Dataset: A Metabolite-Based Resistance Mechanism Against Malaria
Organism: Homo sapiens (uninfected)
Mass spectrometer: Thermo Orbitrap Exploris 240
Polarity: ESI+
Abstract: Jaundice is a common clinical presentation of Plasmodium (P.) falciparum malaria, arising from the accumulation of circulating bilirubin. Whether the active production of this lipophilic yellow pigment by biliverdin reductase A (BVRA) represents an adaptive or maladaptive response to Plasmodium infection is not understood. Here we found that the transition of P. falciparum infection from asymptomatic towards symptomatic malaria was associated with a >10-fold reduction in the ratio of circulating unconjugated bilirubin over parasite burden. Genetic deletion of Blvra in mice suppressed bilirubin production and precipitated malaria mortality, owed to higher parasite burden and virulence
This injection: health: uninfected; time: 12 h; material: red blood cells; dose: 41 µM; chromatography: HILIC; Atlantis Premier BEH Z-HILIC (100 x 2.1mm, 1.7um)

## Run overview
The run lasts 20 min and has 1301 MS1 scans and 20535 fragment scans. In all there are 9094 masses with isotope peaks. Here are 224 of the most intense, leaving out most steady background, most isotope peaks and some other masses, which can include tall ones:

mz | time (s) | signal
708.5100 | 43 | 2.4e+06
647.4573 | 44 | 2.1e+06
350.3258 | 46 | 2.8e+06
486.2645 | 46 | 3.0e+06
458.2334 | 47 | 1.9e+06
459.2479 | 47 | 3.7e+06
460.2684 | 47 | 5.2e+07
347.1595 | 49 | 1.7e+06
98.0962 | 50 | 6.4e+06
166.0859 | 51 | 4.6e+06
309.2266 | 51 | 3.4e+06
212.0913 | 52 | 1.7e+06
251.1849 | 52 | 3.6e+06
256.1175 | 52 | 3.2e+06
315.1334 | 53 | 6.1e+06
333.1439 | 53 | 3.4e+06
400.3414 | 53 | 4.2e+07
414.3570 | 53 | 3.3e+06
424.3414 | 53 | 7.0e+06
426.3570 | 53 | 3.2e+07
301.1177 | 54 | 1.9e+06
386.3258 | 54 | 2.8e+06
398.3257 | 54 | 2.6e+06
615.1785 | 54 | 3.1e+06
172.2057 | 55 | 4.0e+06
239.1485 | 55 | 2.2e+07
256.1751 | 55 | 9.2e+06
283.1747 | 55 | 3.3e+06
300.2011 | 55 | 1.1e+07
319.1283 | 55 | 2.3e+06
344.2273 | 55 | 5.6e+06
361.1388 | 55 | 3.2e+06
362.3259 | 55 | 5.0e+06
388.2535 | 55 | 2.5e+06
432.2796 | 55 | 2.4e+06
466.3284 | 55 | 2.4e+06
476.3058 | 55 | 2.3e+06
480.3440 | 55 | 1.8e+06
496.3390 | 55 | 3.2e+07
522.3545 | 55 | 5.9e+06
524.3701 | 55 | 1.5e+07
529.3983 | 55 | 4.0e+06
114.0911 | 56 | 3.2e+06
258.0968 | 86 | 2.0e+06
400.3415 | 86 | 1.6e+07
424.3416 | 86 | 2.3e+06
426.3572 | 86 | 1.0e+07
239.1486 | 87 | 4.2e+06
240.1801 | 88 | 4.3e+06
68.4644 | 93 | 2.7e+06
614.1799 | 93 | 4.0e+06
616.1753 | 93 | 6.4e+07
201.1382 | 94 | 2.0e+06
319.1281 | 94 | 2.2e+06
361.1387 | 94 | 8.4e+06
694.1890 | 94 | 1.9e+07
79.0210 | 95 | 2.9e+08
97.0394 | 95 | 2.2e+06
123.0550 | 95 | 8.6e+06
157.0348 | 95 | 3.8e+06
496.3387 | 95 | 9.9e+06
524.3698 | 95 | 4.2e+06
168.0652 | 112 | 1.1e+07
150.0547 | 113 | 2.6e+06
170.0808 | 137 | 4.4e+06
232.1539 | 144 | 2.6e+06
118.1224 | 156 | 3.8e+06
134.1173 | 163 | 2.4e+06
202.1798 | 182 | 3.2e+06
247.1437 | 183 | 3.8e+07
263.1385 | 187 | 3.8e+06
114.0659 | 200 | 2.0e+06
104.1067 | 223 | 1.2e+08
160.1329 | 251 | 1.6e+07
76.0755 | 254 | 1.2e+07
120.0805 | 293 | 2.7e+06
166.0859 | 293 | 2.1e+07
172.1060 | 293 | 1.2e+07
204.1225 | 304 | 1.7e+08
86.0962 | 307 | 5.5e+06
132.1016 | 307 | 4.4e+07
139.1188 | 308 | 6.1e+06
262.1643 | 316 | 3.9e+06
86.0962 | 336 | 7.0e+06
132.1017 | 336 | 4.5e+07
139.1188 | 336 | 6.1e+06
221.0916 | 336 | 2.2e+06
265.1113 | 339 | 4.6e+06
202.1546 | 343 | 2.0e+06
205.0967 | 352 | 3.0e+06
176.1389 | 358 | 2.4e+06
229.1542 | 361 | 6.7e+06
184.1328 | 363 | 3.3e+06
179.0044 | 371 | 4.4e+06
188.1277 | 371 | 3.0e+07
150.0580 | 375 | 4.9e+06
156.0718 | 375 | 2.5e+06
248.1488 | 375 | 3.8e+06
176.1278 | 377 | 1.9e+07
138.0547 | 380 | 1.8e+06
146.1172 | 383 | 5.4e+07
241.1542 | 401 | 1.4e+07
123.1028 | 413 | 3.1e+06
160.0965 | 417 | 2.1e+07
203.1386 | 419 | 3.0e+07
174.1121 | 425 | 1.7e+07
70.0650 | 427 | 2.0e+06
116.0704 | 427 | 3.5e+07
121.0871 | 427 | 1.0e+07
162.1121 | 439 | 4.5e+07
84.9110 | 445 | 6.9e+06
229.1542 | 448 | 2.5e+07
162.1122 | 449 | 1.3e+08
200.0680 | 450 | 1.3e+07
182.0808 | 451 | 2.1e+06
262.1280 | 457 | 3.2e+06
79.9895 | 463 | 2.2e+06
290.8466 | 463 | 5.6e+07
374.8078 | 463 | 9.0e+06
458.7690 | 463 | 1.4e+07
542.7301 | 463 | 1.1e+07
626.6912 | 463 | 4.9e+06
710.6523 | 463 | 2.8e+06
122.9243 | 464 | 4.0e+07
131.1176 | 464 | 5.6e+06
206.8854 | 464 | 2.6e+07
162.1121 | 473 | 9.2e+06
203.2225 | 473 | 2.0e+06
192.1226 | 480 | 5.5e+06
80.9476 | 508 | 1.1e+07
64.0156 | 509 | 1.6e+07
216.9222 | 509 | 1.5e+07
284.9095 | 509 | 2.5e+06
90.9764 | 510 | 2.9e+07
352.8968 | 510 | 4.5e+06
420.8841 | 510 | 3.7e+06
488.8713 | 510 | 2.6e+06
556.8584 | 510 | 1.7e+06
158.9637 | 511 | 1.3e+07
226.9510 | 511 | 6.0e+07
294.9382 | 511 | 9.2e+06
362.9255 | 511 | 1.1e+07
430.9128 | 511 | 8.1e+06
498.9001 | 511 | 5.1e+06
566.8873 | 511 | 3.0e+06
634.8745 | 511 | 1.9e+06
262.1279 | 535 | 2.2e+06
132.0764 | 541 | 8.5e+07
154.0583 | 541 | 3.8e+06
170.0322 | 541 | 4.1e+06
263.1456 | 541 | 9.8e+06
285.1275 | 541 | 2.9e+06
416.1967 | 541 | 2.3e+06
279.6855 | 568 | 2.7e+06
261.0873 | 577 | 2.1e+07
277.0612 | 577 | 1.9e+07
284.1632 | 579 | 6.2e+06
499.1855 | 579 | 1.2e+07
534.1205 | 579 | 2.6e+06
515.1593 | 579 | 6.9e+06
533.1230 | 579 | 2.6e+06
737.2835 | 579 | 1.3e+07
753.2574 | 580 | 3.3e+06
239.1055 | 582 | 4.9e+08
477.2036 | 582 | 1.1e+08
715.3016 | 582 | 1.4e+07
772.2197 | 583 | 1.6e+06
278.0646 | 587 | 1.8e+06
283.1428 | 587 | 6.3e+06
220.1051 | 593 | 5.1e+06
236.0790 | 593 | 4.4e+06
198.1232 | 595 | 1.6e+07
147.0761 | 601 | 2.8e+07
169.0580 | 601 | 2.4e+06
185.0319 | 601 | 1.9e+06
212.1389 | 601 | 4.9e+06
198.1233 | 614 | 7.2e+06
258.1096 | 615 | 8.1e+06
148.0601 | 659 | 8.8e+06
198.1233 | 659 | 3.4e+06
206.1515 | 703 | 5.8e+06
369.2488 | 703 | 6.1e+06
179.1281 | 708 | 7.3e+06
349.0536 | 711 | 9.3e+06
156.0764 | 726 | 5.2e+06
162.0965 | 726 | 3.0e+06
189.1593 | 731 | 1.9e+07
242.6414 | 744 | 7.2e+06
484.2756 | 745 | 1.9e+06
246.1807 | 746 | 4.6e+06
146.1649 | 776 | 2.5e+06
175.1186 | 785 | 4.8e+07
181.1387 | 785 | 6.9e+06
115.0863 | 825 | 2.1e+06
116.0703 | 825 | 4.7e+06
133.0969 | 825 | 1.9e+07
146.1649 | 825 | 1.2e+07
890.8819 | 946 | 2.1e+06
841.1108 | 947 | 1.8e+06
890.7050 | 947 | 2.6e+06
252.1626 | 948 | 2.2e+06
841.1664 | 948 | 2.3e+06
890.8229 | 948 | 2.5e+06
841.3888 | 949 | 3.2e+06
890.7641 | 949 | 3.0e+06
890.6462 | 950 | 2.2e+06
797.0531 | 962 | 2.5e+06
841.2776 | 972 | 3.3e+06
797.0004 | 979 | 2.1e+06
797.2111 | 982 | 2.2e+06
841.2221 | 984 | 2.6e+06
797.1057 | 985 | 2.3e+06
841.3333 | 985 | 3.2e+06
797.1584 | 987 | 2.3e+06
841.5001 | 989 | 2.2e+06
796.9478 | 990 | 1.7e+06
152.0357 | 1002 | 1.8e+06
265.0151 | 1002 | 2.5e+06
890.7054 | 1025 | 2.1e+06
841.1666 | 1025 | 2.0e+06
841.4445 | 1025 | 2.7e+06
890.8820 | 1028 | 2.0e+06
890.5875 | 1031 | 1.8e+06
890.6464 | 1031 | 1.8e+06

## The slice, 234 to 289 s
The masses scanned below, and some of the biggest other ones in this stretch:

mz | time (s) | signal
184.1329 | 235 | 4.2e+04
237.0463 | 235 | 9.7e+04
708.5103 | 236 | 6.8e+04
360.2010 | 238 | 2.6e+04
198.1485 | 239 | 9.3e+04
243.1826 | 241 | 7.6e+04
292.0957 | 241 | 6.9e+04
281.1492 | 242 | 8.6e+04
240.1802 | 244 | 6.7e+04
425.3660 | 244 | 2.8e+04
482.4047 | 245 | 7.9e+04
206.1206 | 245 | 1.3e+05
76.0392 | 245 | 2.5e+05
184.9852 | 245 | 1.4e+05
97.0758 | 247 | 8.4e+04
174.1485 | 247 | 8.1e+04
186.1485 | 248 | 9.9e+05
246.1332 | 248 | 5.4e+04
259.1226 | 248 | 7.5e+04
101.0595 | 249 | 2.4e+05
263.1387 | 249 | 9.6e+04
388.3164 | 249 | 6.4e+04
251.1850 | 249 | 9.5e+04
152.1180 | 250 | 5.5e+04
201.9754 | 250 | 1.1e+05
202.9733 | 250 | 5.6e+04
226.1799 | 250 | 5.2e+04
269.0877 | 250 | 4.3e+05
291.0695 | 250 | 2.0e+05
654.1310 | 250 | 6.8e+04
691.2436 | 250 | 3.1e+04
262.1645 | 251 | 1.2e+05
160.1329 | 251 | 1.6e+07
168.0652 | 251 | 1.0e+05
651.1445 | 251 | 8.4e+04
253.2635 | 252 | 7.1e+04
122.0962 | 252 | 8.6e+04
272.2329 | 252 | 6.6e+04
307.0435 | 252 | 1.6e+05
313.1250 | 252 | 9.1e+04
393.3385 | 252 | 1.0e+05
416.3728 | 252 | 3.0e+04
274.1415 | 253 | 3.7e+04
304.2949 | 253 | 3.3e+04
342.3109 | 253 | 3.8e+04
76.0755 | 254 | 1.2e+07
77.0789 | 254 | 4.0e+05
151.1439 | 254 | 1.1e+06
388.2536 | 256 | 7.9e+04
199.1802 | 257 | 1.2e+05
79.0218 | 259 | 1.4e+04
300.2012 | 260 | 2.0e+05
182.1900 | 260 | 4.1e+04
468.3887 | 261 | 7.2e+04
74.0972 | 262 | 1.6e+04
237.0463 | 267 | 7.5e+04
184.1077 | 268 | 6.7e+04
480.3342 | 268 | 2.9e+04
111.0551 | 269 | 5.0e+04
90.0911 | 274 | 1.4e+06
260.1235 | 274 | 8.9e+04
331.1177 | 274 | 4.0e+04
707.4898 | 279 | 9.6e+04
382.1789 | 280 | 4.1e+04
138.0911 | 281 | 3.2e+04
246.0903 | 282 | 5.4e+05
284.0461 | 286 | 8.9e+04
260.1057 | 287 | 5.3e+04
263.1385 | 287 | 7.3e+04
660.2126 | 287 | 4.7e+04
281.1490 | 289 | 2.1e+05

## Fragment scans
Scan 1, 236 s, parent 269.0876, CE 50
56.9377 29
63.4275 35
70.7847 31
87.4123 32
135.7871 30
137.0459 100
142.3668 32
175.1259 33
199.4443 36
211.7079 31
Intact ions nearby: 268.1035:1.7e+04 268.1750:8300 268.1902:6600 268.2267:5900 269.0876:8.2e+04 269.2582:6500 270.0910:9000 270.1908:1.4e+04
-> Tentative composition C10H13N4O5+. Much of the strong signal is not assigned to this ion.

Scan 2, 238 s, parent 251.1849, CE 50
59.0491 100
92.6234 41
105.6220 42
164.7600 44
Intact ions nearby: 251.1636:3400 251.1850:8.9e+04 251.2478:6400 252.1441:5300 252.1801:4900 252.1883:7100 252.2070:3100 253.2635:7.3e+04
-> The ion is C12H27O5+. This scan alone may not settle the call. Much of the strong signal is not assigned to this ion.

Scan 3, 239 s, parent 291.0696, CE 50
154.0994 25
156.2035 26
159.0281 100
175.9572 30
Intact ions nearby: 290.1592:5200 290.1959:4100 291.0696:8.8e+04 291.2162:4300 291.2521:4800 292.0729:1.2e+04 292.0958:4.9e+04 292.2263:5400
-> Appears at about the same time as scan 1, and together they fit one molecule, C10H12N4O5, as [M+H]+ there and [M+Na]+ here. So this ion is probably C10H12N4NaO5+.
Assigned peaks:
  159.0281 C5H4N4NaO+ (loss of C5H8O4)

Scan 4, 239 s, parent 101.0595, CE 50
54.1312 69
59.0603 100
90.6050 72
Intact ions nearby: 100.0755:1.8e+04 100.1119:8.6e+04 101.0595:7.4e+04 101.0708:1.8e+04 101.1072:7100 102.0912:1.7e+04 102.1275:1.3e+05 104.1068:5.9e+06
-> The ion is C5H9O2+. This scan alone may not settle the call. Much of the strong signal is not assigned to this ion.

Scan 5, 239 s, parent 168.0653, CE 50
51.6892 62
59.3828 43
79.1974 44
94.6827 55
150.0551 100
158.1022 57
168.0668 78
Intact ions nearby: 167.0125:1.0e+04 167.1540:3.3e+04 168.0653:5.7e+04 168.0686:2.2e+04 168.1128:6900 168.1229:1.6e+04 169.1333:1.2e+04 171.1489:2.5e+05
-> The ion is C8H10NO3+. This scan alone may not settle the call. Much of the strong signal is not assigned to this ion. The spectrum may be mixed.

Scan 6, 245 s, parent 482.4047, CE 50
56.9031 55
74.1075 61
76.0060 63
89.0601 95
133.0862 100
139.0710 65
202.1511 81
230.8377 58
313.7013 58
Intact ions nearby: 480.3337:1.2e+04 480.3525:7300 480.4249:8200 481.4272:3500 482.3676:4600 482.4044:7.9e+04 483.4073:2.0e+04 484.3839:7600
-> Tentative composition C25H56NO7+. This scan alone may not settle the call. Much of the strong signal is not assigned to this ion.

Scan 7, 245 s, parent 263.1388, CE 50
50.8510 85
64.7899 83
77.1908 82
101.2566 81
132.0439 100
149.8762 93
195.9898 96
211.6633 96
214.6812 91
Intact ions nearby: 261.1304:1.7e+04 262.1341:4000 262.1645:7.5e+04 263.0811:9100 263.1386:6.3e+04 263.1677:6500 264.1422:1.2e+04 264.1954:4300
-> Tentative composition C14H19N2O3+. This scan alone may not settle the call. Much of the strong signal is not assigned to this ion.

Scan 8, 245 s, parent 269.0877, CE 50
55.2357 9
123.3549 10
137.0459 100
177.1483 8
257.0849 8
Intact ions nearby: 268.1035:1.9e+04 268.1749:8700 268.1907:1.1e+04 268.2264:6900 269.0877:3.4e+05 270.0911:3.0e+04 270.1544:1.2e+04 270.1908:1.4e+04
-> Comes out with scan 3, and together they fit one molecule, C10H12N4O5, as [M+Na]+ there and [M+H]+ here. So this ion is probably C10H13N4O5+.
Candidates for C10H12N4O5 [M+H]+, with the chance of each:
  0.37 Inosine, O=c1nc[nH]c2c1ncn2C1OC(CO)C(O)C1O
  0.08 Allopurinol riboside, OCC1OC(n2ncc3c(O)ncnc32)C(O)C1O
  0.55 not listed
Assigned peaks:
  137.0459 C5H5N4O+ (loss of C5H8O4)

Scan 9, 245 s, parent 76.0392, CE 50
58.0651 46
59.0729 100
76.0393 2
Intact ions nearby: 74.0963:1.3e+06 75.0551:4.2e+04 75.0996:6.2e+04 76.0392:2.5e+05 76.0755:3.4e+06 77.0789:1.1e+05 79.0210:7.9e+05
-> The ion is C2H6NO2+. Much of the strong signal is not assigned to this ion. The spectrum may be mixed.

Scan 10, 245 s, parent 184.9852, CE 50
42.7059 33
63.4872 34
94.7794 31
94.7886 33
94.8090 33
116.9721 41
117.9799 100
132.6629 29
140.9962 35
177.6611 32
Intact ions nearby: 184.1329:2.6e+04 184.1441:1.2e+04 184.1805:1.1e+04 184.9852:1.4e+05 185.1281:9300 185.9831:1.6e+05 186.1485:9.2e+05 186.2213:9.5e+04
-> Reads as inorganic or metal-containing ion. This scan alone may not settle the call. Confidence 0.78.

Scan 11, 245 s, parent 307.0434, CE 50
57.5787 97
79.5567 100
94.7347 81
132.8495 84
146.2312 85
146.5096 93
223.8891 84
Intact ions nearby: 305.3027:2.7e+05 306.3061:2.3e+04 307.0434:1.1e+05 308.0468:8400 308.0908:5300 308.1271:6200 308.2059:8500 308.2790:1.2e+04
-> Appears at about the same time as scan 3, and the two masses fit one molecule, C10H12N4O5, as [M+Na]+ there and [M+K]+ here. The ion is then C10H12KN4O5+.

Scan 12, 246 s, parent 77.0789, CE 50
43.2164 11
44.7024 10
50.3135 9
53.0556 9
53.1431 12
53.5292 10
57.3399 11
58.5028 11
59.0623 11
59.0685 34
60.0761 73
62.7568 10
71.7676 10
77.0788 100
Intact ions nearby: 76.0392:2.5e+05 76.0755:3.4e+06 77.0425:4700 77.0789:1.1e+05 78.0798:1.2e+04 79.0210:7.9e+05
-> The ion is C3H10NO+. The selected precursor is its M+1 isotope peak.

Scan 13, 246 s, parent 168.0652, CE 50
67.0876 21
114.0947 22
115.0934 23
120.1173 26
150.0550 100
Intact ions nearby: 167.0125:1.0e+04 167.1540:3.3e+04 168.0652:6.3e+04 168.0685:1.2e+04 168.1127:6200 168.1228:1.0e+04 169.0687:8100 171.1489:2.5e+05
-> C8H10NO3+; most likely C8H9NO3 as [M+H]+. No structure assigned. Confidence 0.79.
Candidates for C8H9NO3 [M+H]+, with the chance of each:
  0.07 5-oxo-3,6,7,8-tetrahydropyrrolizine-2-carboxylic acid, O=C(O)C1=CC2CCC(=O)N2C1
  0.04 Pyridoxal, Cc1ncc(CO)c(C=O)c1O
  0.89 not listed
Assigned peaks:
  150.0550 C8H8NO2+ (loss of H2O)

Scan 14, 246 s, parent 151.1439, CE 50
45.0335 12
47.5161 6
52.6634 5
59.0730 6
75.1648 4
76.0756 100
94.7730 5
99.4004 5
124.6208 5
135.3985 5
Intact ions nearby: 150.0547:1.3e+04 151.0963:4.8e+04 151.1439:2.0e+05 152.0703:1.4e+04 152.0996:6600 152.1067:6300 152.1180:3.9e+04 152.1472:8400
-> The ion is C6H19N2O2+. Confidence 1.00. Likely class: Organonitrogen compounds.
Assigned peaks:
  76.0756 C3H10NO+ (loss of C3H9NO)
  45.0335 C2H5O+

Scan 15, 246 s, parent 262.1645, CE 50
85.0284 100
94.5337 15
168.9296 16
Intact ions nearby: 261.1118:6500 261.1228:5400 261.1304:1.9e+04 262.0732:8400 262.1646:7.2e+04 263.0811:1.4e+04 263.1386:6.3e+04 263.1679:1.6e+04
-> The ion is C12H24NO5+. This scan alone may not settle the call. Confidence 0.97.
Assigned peaks:
  85.0284 C4H5O2+ (loss of C8H19NO3)

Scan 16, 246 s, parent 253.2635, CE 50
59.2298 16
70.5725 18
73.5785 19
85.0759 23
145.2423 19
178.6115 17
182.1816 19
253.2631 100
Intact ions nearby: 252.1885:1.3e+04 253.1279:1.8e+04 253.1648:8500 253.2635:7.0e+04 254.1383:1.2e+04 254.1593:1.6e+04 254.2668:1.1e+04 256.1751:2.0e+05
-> Tentative composition C16H33N2+. This scan alone may not settle the call.

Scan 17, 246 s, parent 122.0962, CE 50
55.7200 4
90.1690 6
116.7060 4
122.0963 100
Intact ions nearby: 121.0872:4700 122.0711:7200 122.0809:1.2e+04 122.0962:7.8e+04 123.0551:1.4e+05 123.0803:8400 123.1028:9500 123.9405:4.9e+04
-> Tentative composition C8H12N+. This scan alone may not settle the call.

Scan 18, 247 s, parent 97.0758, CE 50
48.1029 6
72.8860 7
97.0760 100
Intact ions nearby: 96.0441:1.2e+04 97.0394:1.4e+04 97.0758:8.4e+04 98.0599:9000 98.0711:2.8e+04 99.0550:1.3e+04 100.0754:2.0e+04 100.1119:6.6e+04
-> The ion is C5H9N2+. This scan alone may not settle the call.

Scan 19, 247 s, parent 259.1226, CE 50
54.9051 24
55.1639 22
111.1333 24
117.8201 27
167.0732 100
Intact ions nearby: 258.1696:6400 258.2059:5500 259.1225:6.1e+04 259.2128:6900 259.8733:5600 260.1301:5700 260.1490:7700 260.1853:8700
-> Tentative composition C18H15N2+. This scan alone may not settle the call. Confidence 0.70.
Assigned peaks:
  167.0732 C12H9N+•

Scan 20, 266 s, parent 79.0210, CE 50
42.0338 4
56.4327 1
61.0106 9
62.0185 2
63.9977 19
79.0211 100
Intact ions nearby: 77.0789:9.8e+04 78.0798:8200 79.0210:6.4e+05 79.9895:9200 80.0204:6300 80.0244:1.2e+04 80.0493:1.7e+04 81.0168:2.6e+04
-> Likely Dimethyl sulfoxide, C[S+](C)[O-] (C2H6OS, [M+H]+). Confidence 0.90.
Candidates for C2H6OS [M+H]+, with the chance of each:
  0.90 Dimethyl sulfoxide, C[S+](C)[O-]
  0.10 not listed
Assigned peaks:
  79.0211 C2H7OS+ (precursor)
  61.0106 C2H5S+ (loss of H2O)

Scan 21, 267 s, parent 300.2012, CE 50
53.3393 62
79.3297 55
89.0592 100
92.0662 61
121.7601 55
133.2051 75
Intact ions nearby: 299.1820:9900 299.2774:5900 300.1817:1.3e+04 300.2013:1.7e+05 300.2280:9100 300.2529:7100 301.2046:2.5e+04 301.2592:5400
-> Tentative composition C12H30NO7+. This scan alone may not settle the call. Much of the strong signal is not assigned to this ion.

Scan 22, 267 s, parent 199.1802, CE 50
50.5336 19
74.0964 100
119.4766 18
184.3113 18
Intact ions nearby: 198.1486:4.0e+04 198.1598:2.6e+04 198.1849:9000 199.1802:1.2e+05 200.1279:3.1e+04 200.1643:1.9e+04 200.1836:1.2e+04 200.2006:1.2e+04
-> C11H23N2O+; most likely C11H22N2O as [M+H]+. No structure assigned. This scan alone may not settle the call. Confidence 0.75.
Candidates for C11H22N2O [M+H]+, with the chance of each:
  0.30 3-cyclohexyl-1,1-diethylurea, CCN(CC)C(=O)NC1CCCCC1
  0.70 not listed
Assigned peaks:
  74.0964 C4H12N+ (loss of C7H11NO)

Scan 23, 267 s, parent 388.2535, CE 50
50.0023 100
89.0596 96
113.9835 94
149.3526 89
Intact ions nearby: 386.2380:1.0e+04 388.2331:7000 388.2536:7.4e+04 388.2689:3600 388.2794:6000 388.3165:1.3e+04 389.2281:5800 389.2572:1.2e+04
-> Tentative composition C16H38NO9+. Confidence 0.82.
Assigned peaks:
  89.0596 C4H9O2+

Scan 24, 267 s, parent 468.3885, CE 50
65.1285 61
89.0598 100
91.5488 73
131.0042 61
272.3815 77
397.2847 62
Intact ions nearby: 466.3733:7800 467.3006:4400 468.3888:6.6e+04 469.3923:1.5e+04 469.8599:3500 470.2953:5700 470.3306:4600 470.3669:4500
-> Tentative composition C24H54NO7+. Much of the strong signal is not assigned to this ion.

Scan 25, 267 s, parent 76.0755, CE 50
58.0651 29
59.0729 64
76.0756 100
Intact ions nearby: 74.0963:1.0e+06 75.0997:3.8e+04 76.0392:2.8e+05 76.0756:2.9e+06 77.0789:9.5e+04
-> Trimethylamine N-oxide, C[N+](C)(C)[O-]; C3H9NO, [M+H]+. No standard was run. Confidence 0.90. Likely class: Organonitrogen compounds.
Candidates for C3H9NO [M+H]+, with the chance of each:
  0.90 Trimethylamine N-oxide, C[N+](C)(C)[O-]
  0.10 not listed
Assigned peaks:
  76.0756 C3H10NO+ (precursor)
  58.0651 C3H8N+ (loss of H2O)

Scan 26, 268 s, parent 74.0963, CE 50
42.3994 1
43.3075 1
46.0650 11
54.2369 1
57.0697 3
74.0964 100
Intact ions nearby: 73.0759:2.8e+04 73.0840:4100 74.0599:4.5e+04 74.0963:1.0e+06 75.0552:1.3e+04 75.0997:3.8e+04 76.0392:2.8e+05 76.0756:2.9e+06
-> The ion is C4H12N+. May be an in-source fragment. Confidence 1.00.
Assigned peaks:
  74.0964 C4H12N+ (precursor)
  57.0697 C4H9+ (loss of NH3)
  46.0650 C2H8N+ (loss of C2H4)

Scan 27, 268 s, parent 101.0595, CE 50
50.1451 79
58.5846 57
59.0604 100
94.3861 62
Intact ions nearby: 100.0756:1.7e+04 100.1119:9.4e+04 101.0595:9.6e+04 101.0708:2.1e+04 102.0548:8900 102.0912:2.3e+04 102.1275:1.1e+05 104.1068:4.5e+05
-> The ion is C5H9O2+. This scan alone may not settle the call. Much of the strong signal is not assigned to this ion.

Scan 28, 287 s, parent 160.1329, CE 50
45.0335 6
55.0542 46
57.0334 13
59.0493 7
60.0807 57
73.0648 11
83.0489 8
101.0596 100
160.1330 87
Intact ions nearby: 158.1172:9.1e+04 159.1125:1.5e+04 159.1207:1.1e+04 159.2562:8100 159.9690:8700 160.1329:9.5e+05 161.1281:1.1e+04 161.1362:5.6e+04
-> The ion is C8H18NO2+. Confidence 1.00.
Assigned peaks:
  160.1330 C8H18NO2+ (precursor)
  101.0596 C5H9O2+ (loss of C3H9N)
  83.0489 C5H7O+
  73.0648 C4H9O+ (loss of C4H9NO)
  60.0807 C3H10N+ (loss of C5H8O2)
  59.0493 C3H7O+ (loss of C5H11NO)
  57.0334 C3H5O+ (loss of C5H13NO)
  55.0542 C4H7+ (loss of C4H11NO2)
  45.0335 C2H5O+ (loss of C6H13NO)

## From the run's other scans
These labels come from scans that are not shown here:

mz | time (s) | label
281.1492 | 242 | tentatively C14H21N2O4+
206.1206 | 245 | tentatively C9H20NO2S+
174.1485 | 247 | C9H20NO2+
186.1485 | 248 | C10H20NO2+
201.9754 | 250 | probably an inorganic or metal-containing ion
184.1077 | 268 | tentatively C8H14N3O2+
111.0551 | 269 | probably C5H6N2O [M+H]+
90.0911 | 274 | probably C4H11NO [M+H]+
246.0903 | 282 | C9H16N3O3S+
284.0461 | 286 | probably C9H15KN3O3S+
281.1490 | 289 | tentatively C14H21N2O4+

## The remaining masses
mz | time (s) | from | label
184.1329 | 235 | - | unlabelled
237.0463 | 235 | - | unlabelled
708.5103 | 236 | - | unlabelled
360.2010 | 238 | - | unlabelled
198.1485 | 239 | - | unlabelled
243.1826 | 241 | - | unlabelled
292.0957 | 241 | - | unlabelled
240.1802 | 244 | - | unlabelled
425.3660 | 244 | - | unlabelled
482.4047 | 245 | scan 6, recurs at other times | tentatively C25H56NO7+ (the spectrum may be mixed) (perhaps background, or a peak's tail)
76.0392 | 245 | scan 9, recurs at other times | probably C2H6NO2+ (the spectrum may be mixed) (perhaps background, or a peak's tail)
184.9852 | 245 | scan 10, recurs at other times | probably an inorganic or metal-containing ion (perhaps background, or a peak's tail)
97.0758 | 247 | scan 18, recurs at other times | probably C5H9N2+ (perhaps background, or a peak's tail)
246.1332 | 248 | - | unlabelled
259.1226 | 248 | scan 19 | tentatively C18H15N2+
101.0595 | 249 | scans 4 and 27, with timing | C5H9O2+, probably an in-source fragment of the molecule that gives 160.1329 (C8H18NO2+)
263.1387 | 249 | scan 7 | tentatively C14H19N2O3+ (the spectrum may be mixed)
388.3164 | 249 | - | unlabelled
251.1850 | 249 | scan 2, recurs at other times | probably C12H27O5+ (the spectrum may be mixed) (perhaps background, or a peak's tail)
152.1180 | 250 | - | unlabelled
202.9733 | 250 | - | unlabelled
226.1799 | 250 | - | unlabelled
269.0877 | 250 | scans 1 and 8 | probably C10H12N4O5 [M+H]+
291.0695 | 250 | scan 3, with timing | probably [M+Na]+ of the molecule that gives 269.0877 (C10H12N4O5)
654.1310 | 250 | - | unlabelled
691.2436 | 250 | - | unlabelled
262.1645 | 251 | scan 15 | probably C12H24NO5+
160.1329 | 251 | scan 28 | C8H18NO2+
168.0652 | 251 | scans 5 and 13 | probably C8H9NO3 [M+H]+
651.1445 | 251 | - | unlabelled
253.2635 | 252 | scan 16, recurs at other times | tentatively C16H33N2+ (perhaps background, or a peak's tail)
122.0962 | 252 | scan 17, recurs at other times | tentatively C8H12N+ (perhaps background, or a peak's tail)
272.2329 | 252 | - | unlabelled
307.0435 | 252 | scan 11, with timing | probably [M+K]+ of the molecule that gives 269.0877 (C10H12N4O5)
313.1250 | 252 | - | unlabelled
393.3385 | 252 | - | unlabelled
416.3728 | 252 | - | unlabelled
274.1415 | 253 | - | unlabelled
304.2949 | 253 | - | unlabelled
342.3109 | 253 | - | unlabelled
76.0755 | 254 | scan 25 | Trimethylamine N-oxide, C3H9NO [M+H]+
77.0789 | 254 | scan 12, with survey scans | probably an isotope peak of 76.0755
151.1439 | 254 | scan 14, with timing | probably [2M+H]+ of the molecule that gives 76.0755 (Trimethylamine N-oxide)
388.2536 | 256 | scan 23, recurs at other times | tentatively C16H38NO9+ (perhaps background, or a peak's tail)
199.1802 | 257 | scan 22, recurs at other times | probably C11H22N2O [M+H]+ (perhaps background, or a peak's tail)
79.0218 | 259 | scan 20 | likely Dimethyl sulfoxide, C2H6OS [M+H]+, usually a lab contaminant
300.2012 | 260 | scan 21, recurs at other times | tentatively C12H30NO7+ (the spectrum may be mixed) (perhaps background, or a peak's tail)
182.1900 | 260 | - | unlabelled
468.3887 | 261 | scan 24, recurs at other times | tentatively C24H54NO7+ (the spectrum may be mixed) (perhaps background, or a peak's tail)
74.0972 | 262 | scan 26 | C4H12N+
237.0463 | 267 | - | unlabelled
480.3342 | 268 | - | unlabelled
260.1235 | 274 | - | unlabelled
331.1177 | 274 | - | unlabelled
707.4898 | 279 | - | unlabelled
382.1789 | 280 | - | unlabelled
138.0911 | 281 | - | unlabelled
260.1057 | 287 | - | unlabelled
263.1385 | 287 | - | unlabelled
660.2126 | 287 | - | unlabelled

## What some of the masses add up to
- At 250 s, 3 masses probably come from one molecule, C10H12N4O5: 269.0877 [M+H]+, 291.0695 [M+Na]+ and 307.0435 [M+K]+.
- At 254 s, 2 masses probably come from one molecule, Trimethylamine N-oxide (C3H9NO): 76.0755 [M+H]+ and 151.1439 [2M+H]+.